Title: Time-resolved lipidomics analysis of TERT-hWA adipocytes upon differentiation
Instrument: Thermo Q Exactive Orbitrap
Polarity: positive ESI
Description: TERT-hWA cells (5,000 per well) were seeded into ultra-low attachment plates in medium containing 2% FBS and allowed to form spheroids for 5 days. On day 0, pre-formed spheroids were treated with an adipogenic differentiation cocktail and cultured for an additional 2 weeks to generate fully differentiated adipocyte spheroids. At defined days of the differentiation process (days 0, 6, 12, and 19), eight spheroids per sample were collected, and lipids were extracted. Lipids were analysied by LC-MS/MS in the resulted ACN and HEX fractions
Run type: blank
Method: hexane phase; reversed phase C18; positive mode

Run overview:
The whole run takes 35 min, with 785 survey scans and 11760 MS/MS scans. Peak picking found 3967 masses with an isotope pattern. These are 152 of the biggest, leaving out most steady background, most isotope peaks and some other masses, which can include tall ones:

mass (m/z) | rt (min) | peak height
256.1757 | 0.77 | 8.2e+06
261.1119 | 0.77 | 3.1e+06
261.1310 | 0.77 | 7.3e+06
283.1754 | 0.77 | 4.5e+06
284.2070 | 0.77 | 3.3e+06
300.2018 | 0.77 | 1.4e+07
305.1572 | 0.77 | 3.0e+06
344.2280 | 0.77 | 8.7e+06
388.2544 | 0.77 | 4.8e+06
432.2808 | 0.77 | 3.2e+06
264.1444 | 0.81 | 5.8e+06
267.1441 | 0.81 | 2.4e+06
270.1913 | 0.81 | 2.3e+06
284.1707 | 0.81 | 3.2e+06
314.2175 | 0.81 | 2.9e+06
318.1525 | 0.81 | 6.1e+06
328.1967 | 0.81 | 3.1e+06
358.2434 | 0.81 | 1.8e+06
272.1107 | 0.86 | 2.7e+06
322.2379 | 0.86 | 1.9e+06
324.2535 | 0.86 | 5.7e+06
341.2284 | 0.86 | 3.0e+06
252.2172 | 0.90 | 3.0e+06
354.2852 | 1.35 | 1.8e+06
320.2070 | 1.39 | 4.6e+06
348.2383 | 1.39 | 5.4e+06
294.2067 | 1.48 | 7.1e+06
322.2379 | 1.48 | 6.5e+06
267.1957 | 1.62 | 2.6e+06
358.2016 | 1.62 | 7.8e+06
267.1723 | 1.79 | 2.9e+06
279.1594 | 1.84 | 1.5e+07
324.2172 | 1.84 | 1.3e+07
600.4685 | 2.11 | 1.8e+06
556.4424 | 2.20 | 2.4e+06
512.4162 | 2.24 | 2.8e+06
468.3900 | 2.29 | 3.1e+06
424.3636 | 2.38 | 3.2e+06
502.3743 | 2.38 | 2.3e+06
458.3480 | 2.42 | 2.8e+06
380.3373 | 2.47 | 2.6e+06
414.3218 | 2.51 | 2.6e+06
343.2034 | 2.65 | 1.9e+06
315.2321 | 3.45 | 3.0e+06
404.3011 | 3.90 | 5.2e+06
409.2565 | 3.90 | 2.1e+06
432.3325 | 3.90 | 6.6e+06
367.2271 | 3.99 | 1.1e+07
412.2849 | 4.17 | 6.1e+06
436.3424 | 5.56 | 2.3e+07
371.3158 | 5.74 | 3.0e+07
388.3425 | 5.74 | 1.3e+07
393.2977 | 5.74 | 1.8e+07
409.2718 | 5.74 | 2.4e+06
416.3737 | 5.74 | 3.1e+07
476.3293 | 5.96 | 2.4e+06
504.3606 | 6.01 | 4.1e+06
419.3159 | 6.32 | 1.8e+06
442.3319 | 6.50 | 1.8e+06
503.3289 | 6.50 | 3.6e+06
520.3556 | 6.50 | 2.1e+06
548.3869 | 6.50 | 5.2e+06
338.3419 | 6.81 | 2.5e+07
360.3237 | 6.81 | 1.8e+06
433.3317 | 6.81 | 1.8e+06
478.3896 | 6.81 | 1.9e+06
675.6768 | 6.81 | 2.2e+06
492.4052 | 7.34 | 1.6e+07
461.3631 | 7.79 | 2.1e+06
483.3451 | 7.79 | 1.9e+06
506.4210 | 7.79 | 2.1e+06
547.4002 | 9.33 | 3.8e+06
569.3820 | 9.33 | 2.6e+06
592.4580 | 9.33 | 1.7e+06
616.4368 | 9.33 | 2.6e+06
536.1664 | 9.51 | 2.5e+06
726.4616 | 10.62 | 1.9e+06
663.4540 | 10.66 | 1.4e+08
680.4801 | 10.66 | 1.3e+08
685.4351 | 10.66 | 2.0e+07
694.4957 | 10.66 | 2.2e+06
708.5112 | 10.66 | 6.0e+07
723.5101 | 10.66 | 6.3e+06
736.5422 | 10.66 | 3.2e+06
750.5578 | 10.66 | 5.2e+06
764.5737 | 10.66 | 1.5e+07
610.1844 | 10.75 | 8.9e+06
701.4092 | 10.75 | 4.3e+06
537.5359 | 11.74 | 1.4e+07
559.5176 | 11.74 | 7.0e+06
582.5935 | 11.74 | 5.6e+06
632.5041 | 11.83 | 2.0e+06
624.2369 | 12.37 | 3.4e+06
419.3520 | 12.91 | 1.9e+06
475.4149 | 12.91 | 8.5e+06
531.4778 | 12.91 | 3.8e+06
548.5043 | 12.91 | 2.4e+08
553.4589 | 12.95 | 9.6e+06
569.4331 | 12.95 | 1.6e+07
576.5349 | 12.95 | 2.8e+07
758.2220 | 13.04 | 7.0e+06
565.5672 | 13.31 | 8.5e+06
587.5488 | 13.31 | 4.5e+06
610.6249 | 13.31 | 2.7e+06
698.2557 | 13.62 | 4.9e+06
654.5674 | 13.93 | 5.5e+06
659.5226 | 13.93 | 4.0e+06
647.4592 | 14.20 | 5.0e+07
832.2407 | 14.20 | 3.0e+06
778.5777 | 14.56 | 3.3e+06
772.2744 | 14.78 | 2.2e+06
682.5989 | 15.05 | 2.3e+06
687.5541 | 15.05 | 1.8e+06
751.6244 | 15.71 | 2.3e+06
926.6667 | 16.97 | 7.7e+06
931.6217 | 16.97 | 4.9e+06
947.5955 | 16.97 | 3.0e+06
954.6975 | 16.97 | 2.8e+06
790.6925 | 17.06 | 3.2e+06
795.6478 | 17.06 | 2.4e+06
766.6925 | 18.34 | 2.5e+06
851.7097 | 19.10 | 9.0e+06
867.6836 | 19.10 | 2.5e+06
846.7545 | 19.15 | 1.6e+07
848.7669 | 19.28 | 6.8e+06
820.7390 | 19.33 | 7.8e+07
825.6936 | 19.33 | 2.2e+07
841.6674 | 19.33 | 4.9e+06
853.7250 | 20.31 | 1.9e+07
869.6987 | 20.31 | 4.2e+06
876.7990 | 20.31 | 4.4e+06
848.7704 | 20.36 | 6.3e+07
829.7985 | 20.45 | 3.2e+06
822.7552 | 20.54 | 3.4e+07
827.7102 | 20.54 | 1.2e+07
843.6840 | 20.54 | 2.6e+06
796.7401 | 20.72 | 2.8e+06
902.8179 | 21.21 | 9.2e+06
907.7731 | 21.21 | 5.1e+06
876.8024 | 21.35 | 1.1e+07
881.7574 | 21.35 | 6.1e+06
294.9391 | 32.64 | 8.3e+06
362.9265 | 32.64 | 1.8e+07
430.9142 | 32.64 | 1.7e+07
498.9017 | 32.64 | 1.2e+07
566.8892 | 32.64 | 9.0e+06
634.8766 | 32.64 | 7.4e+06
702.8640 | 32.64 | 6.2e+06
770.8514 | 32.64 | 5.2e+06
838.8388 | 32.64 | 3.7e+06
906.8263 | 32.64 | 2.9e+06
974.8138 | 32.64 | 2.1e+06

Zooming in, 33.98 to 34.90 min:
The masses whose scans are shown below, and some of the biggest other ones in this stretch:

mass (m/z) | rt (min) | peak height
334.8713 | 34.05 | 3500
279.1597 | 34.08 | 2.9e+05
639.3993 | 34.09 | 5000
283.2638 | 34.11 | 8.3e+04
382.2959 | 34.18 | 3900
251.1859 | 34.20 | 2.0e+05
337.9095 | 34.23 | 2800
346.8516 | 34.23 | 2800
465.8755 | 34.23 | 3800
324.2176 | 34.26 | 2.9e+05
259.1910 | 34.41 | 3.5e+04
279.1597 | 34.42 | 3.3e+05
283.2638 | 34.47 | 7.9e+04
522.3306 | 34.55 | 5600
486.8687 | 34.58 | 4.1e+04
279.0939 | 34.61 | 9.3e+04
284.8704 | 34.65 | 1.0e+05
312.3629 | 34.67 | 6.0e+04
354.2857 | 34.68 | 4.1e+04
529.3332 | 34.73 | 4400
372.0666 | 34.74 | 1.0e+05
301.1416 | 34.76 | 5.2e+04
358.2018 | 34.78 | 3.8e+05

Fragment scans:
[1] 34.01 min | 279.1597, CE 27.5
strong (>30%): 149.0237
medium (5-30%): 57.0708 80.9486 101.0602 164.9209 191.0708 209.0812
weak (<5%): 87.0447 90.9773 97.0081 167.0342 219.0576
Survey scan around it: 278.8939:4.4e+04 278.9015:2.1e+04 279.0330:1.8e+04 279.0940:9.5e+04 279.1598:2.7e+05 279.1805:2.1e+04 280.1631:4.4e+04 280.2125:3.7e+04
C16H23O4+; most likely C16H22O4 as [M+H]+. No structure assigned. Class: Benzene and substituted derivatives.
Peaks:
- m/z 209.0812 C11H13O4+ (C5H10 lost)
- m/z 191.0708 C11H11O3+ (C5H12O lost)
- m/z 167.0342 C8H7O4+ (C8H16 lost)
- m/z 149.0237 C8H5O3+ (C8H18O lost)
- m/z 101.0602 C5H9O2+ (C11H14O2 lost)
- m/z 87.0447 C4H7O2+ (C12H16O2 lost)
- m/z 57.0708 C4H9+
Ranked candidates for C16H22O4 [M+H]+:
- 2-O-pentan-2-yl 1-O-propyl benzene-1,2-dicarboxylate, CCCOC(=O)c1ccccc1C(=O)OC(C)CCC, p=0.05
- Dibutyl phthalate, CCCCOC(=O)c1ccccc1C(=O)OCCCC, p=0.04
- Diisobutyl phthalate, CC(C)COC(=O)c1ccccc1C(=O)OCC(C)C, p=0.03
- other, p=0.88

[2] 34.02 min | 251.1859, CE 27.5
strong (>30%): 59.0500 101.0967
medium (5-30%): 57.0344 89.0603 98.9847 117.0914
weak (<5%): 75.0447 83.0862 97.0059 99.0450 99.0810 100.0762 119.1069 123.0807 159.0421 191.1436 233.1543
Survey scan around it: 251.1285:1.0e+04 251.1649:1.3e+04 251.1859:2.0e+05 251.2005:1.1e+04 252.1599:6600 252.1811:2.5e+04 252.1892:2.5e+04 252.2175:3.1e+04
C12H27O5+; most likely C12H26O5 as [M+H]+. No structure assigned. Class: Organooxygen compounds.
Peaks:
- m/z 119.1069 C6H15O2+ (C6H12O3 lost)
- m/z 117.0914 C6H13O2+ (C6H14O3 lost)
- m/z 101.0967 C6H13O+ (C6H14O4 lost)
- m/z 89.0603 C4H9O2+ (C8H18O3 lost)
- m/z 59.0500 C3H7O+ (C9H20O4 lost)
- m/z 57.0344 C3H5O+
Ranked candidates for C12H26O5 [M+H]+:
- Tetrapropylene glycol, CC(O)COC(C)COC(C)COC(C)CO, p=0.31
- 1-[2-[2-(2-hydroxypropoxy)propoxy]propoxy]propan-2-ol, CC(O)COCC(C)OCC(C)OCC(C)O, p=0.06
- 3-[3-[3-(3-hydroxypropoxy)propoxy]propoxy]propan-1-ol, OCCCOCCCOCCCOCCCO, p=0.05
- CC(O)COC(C)COCC(C)OCC(C)O, p=0.03
- other, p=0.55

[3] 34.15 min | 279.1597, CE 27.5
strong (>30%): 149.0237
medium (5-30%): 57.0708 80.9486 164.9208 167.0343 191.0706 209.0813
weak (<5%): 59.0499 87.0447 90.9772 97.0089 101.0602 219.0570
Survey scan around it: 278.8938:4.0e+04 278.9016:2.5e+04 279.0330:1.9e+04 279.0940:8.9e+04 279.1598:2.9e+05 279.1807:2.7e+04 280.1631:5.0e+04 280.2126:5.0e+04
C16H23O4+; most likely C16H22O4 as [M+H]+. No structure assigned. Class: Benzene and substituted derivatives.
Peaks:
- m/z 209.0813 C11H13O4+ (C5H10 lost)
- m/z 191.0706 C11H11O3+ (C5H12O lost)
- m/z 167.0343 C8H7O4+ (C8H16 lost)
- m/z 149.0237 C8H5O3+ (C8H18O lost)
- m/z 101.0602 C5H9O2+ (C11H14O2 lost)
- m/z 57.0708 C4H9+
Ranked candidates for C16H22O4 [M+H]+:
- 2-O-pentan-2-yl 1-O-propyl benzene-1,2-dicarboxylate, CCCOC(=O)c1ccccc1C(=O)OC(C)CCC, p=0.05
- Dibutyl phthalate, CCCCOC(=O)c1ccccc1C(=O)OCCCC, p=0.04
- Diisobutyl phthalate, CC(C)COC(=O)c1ccccc1C(=O)OCC(C)C, p=0.03
- other, p=0.88

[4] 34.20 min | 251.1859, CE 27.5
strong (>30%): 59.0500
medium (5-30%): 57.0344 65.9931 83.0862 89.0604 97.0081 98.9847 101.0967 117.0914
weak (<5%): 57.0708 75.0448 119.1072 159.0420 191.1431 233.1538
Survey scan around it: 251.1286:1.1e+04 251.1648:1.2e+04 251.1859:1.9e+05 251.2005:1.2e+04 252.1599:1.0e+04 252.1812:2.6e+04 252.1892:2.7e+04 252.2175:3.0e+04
C12H27O5+; most likely C12H26O5 as [M+H]+. No structure assigned. Class: Organooxygen compounds.
Peaks:
- m/z 117.0914 C6H13O2+ (C6H14O3 lost)
- m/z 101.0967 C6H13O+ (C6H14O4 lost)
- m/z 89.0604 C4H9O2+ (C8H18O3 lost)
- m/z 83.0862 C6H11+
- m/z 75.0448 C3H7O2+ (C9H20O3 lost)
- m/z 59.0500 C3H7O+ (C9H20O4 lost)
- m/z 57.0344 C3H5O+
Ranked candidates for C12H26O5 [M+H]+:
- Tetrapropylene glycol, CC(O)COC(C)COC(C)COC(C)CO, p=0.31
- 1-[2-[2-(2-hydroxypropoxy)propoxy]propoxy]propan-2-ol, CC(O)COCC(C)OCC(C)OCC(C)O, p=0.06
- 3-[3-[3-(3-hydroxypropoxy)propoxy]propoxy]propan-1-ol, OCCCOCCCOCCCOCCCO, p=0.05
- CC(O)COC(C)COCC(C)OCC(C)O, p=0.03
- other, p=0.55

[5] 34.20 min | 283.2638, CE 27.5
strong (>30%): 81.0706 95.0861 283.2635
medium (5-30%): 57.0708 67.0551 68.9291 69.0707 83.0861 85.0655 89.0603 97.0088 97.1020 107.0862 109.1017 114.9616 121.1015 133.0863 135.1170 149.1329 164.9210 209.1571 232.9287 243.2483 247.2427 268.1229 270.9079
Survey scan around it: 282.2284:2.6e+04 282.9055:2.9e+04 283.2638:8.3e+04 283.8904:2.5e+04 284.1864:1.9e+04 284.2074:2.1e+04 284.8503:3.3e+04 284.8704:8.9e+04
C18H35O2+; most likely C18H34O2 as [M+H]+. No structure assigned.
Peaks:
- m/z 283.2635 C18H35O2+ (precursor)
- m/z 247.2427 C18H31+ (2 H2O lost)
- m/z 149.1329 C11H17+
- m/z 135.1170 C10H15+
- m/z 121.1015 C9H13+
- m/z 109.1017 C8H13+ (C10H22O2 lost)
- m/z 107.0862 C8H11+
- m/z 97.1020 C7H13+ (C11H22O2 lost)
- m/z 95.0861 C7H11+ (C11H24O2 lost)
- m/z 85.0655 C5H9O+ (C13H26O lost)
- m/z 83.0861 C6H11+
- m/z 81.0706 C6H9+
- m/z 69.0707 C5H9+
- m/z 67.0551 C5H7+
- m/z 57.0708 C4H9+

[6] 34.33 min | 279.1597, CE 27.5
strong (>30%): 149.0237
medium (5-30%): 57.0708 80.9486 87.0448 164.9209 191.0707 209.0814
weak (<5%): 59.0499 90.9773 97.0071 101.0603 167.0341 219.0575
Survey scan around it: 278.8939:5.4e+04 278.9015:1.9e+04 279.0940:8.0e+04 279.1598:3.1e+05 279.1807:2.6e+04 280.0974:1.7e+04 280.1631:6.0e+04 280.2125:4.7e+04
C16H23O4+; most likely C16H22O4 as [M+H]+. No structure assigned.
Peaks:
- m/z 209.0814 C11H13O4+ (C5H10 lost)
- m/z 191.0707 C11H11O3+ (C5H12O lost)
- m/z 149.0237 C8H5O3+ (C8H18O lost)
- m/z 101.0603 C5H9O2+ (C11H14O2 lost)
- m/z 87.0448 C4H7O2+ (C12H16O2 lost)
- m/z 57.0708 C4H9+
Ranked candidates for C16H22O4 [M+H]+:
- 2-O-pentan-2-yl 1-O-propyl benzene-1,2-dicarboxylate, CCCOC(=O)c1ccccc1C(=O)OC(C)CCC, p=0.05
- Dibutyl phthalate, CCCCOC(=O)c1ccccc1C(=O)OCCCC, p=0.04
- Diisobutyl phthalate, CC(C)COC(=O)c1ccccc1C(=O)OCC(C)C, p=0.03
- other, p=0.88

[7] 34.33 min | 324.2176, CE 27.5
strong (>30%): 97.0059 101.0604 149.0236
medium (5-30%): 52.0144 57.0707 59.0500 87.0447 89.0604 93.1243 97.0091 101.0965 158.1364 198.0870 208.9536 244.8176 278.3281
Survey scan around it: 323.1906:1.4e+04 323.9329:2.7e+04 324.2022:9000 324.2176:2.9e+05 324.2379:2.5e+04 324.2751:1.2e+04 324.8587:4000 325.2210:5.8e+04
The ion is C18H30NO4+.
Peaks:
- m/z 149.0236 C8H5O3+
- m/z 101.0965 C6H13O+
- m/z 101.0604 C5H9O2+
- m/z 87.0447 C4H7O2+
- m/z 59.0500 C3H7O+
- m/z 57.0707 C4H9+
Ranked candidates for C18H26O4 [M+NH4]+:
- 2-O-heptyl 1-O-propyl benzene-1,2-dicarboxylate, CCCCCCCOC(=O)c1ccccc1C(=O)OCCC, p=0.11
- 4-O-heptyl 1-O-propyl benzene-1,4-dicarboxylate, CCCCCCCOC(=O)c1ccc(C(=O)OCCC)cc1, p=0.05
- CCCOC(=O)c1ccccc1C(=O)OC(C(C)C)C(C)C, p=0.04
- other, p=0.80

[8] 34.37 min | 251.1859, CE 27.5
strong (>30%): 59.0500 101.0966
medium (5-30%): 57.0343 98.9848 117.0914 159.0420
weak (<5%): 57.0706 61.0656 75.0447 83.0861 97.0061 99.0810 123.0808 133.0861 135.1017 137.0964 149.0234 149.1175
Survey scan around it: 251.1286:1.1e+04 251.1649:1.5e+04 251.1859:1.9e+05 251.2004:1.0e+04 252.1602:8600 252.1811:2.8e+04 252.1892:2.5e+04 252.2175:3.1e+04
C12H27O5+; most likely C12H26O5 as [M+H]+. No structure assigned.
Peaks:
- m/z 117.0914 C6H13O2+ (C6H14O3 lost)
- m/z 101.0966 C6H13O+ (C6H14O4 lost)
- m/z 83.0861 C6H11+
- m/z 59.0500 C3H7O+ (C9H20O4 lost)
- m/z 57.0343 C3H5O+
Ranked candidates for C12H26O5 [M+H]+:
- Tetrapropylene glycol, CC(O)COC(C)COC(C)COC(C)CO, p=0.31
- 1-[2-[2-(2-hydroxypropoxy)propoxy]propoxy]propan-2-ol, CC(O)COCC(C)OCC(C)OCC(C)O, p=0.06
- 3-[3-[3-(3-hydroxypropoxy)propoxy]propoxy]propan-1-ol, OCCCOCCCOCCCOCCCO, p=0.05
- CC(O)COC(C)COCC(C)OCC(C)O, p=0.03
- other, p=0.55

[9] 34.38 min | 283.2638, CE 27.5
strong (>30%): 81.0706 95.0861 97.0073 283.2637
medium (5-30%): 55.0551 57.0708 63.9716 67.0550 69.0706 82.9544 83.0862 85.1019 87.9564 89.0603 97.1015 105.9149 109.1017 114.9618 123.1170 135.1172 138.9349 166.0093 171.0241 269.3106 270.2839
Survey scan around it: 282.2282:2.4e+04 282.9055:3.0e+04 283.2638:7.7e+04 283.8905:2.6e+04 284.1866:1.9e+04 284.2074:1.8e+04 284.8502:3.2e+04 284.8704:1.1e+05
The ion is C18H35O2+.
Peaks:
- m/z 283.2637 C18H35O2+ (precursor)
- m/z 135.1172 C10H15+
- m/z 123.1170 C9H15+ (C9H20O2 lost)
- m/z 109.1017 C8H13+ (C10H22O2 lost)
- m/z 97.1015 C7H13+ (C11H22O2 lost)
- m/z 95.0861 C7H11+ (C11H24O2 lost)
- m/z 85.1019 C6H13+ (C12H22O2 lost)
- m/z 83.0862 C6H11+
- m/z 81.0706 C6H9+
- m/z 69.0706 C5H9+
- m/z 67.0550 C5H7+
- m/z 57.0708 C4H9+
- m/z 55.0551 C4H7+

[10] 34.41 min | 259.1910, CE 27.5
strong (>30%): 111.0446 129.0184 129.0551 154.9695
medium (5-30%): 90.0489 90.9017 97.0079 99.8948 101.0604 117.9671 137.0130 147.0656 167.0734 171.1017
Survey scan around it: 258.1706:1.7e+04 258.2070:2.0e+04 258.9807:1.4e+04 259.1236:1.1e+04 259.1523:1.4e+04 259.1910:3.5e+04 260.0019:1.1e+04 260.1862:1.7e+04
C14H27O4+; most likely C14H26O4 as [M+H]+. No structure assigned. Class: Fatty Acyls.
Peaks:
- m/z 171.1017 C9H15O3+ (C5H12O lost)
- m/z 147.0656 C6H11O4+ (C8H16 lost)
- m/z 129.0551 C6H9O3+ (C8H18O lost)
- m/z 111.0446 C6H7O2+
- m/z 101.0604 C5H9O2+ (C9H18O2 lost)

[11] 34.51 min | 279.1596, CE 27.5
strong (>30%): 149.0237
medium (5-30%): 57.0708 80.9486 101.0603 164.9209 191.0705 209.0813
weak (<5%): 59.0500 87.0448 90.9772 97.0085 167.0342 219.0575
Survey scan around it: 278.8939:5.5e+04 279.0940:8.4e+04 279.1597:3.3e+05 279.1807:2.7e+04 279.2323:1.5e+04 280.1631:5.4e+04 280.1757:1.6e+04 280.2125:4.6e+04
C16H23O4+; most likely C16H22O4 as [M+H]+. No structure assigned. Class: Benzene and substituted derivatives.
Peaks:
- m/z 209.0813 C11H13O4+ (C5H10 lost)
- m/z 191.0705 C11H11O3+ (C5H12O lost)
- m/z 167.0342 C8H7O4+ (C8H16 lost)
- m/z 149.0237 C8H5O3+ (C8H18O lost)
- m/z 101.0603 C5H9O2+ (C11H14O2 lost)
- m/z 87.0448 C4H7O2+ (C12H16O2 lost)
- m/z 57.0708 C4H9+
Ranked candidates for C16H22O4 [M+H]+:
- 2-O-pentan-2-yl 1-O-propyl benzene-1,2-dicarboxylate, CCCOC(=O)c1ccccc1C(=O)OC(C)CCC, p=0.05
- Dibutyl phthalate, CCCCOC(=O)c1ccccc1C(=O)OCCCC, p=0.04
- Diisobutyl phthalate, CC(C)COC(=O)c1ccccc1C(=O)OCC(C)C, p=0.03
- other, p=0.88

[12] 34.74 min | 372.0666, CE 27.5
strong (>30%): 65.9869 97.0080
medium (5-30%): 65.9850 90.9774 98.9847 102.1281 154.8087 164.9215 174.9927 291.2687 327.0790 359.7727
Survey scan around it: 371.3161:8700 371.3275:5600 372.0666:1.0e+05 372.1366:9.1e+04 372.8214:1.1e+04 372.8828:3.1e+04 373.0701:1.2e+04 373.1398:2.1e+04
By mass alone: 102.1281 C6H16N+. Ranked ion formulas (unconfirmed): C15H19NO6PS+ 0.20. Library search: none. The spectrum may be mixed.

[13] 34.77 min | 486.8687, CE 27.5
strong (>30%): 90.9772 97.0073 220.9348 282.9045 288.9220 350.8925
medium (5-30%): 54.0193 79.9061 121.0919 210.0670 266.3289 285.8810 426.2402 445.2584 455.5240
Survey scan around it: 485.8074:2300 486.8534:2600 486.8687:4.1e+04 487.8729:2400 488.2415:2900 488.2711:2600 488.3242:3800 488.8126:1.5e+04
Likely inorganic or metal-containing ion.

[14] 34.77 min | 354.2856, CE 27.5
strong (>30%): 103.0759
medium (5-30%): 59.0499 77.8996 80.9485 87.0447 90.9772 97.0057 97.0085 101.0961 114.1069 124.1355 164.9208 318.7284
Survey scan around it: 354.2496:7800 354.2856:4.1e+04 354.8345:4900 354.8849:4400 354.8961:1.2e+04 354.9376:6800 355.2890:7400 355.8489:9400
Tentatively CCCCOCCOCCOCOCCOCCOCCCC (C17H36O6, [M+NH4]+). This scan alone may not settle the call.
Peaks:
- m/z 103.0759 C5H11O2+
- m/z 101.0961 C6H13O+
- m/z 87.0447 C4H7O2+
- m/z 59.0499 C3H7O+
Ranked candidates for C17H36O6 [M+NH4]+:
- CCCCOCCOCCOCOCCOCCOCCCC, p=0.56
- other, p=0.44

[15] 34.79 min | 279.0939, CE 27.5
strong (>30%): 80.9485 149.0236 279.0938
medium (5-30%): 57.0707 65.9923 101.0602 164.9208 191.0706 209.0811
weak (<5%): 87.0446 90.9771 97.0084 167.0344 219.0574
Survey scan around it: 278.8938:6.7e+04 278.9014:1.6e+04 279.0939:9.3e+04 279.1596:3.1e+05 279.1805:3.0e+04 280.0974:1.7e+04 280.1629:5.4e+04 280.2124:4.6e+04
Ion formula probably C18H16OP+. Some main peaks are unassigned, so the spectrum may be mixed. The spectrum may be mixed.

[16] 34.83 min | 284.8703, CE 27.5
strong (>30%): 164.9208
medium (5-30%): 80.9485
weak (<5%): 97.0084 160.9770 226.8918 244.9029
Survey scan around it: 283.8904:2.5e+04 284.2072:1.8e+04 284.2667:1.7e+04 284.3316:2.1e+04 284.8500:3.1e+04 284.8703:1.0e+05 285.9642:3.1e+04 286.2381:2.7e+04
Likely inorganic or metal-containing ion.

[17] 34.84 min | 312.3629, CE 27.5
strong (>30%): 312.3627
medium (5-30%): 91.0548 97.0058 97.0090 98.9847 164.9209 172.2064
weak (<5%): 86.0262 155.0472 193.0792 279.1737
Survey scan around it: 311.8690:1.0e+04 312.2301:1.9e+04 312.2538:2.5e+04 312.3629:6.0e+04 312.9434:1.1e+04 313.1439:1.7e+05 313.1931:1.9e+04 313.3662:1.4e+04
By mass alone: 172.2064 C11H26N+, 91.0548 C7H7+. Often a marker: 91.0548 (benzyl or tropylium); isomers are possible. No confident formula. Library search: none. The spectrum may be mixed.

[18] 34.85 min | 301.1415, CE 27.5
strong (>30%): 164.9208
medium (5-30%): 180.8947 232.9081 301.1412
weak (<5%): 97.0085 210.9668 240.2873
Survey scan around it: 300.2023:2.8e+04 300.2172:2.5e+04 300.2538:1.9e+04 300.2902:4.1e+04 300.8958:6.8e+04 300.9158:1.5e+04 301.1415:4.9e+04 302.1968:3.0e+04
The ion is C16H22NaO4+. This ion alone may not settle the call. Some main peaks are unassigned, so the spectrum may be mixed. The spectrum may be mixed.

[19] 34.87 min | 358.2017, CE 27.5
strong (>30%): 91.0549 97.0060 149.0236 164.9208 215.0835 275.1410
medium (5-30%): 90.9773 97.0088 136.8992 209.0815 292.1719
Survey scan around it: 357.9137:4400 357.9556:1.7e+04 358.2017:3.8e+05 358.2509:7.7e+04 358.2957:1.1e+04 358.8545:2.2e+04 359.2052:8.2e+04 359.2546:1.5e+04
Ion formula probably C21H28NO4+. This scan alone may not settle the call.

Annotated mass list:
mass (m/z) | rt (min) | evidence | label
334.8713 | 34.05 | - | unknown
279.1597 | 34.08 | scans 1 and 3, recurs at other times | probably C16H22O4 [M+H]+ (perhaps background, or a peak's tail)
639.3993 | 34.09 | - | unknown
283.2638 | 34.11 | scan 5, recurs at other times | probably C18H34O2 [M+H]+ (perhaps background, or a peak's tail)
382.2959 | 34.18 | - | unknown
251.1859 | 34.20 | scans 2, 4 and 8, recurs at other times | probably C12H26O5 [M+H]+ (perhaps background, or a peak's tail)
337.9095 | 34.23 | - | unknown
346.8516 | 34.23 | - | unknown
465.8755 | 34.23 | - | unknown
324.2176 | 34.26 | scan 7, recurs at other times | C18H30NO4+ (perhaps background, or a peak's tail)
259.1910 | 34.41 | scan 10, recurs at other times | probably C14H26O4 [M+H]+ (perhaps background, or a peak's tail)
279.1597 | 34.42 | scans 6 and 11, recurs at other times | probably C16H22O4 [M+H]+ (perhaps background, or a peak's tail)
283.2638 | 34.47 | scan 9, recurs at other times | C18H35O2+ (perhaps background, or a peak's tail)
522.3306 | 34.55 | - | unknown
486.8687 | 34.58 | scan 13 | probably an inorganic or metal-containing ion
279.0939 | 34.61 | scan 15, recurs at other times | tentatively C18H16OP+ (the spectrum may be mixed) (perhaps background, or a peak's tail)
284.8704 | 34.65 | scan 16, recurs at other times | probably an inorganic or metal-containing ion (perhaps background, or a peak's tail)
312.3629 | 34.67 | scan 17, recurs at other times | unknown (perhaps background, or a peak's tail)
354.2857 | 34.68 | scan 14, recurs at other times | tentatively CCCCOCCOCCOCOCCOCCOCCCC, C17H36O6 [M+NH4]+, usually a lab contaminant (perhaps background, or a peak's tail)
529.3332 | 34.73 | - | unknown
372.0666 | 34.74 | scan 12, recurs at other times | unknown (perhaps background, or a peak's tail)
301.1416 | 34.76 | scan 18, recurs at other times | probably C16H22NaO4+ (the spectrum may be mixed) (perhaps background, or a peak's tail)
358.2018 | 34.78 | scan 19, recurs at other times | tentatively C21H28NO4+ (perhaps background, or a peak's tail)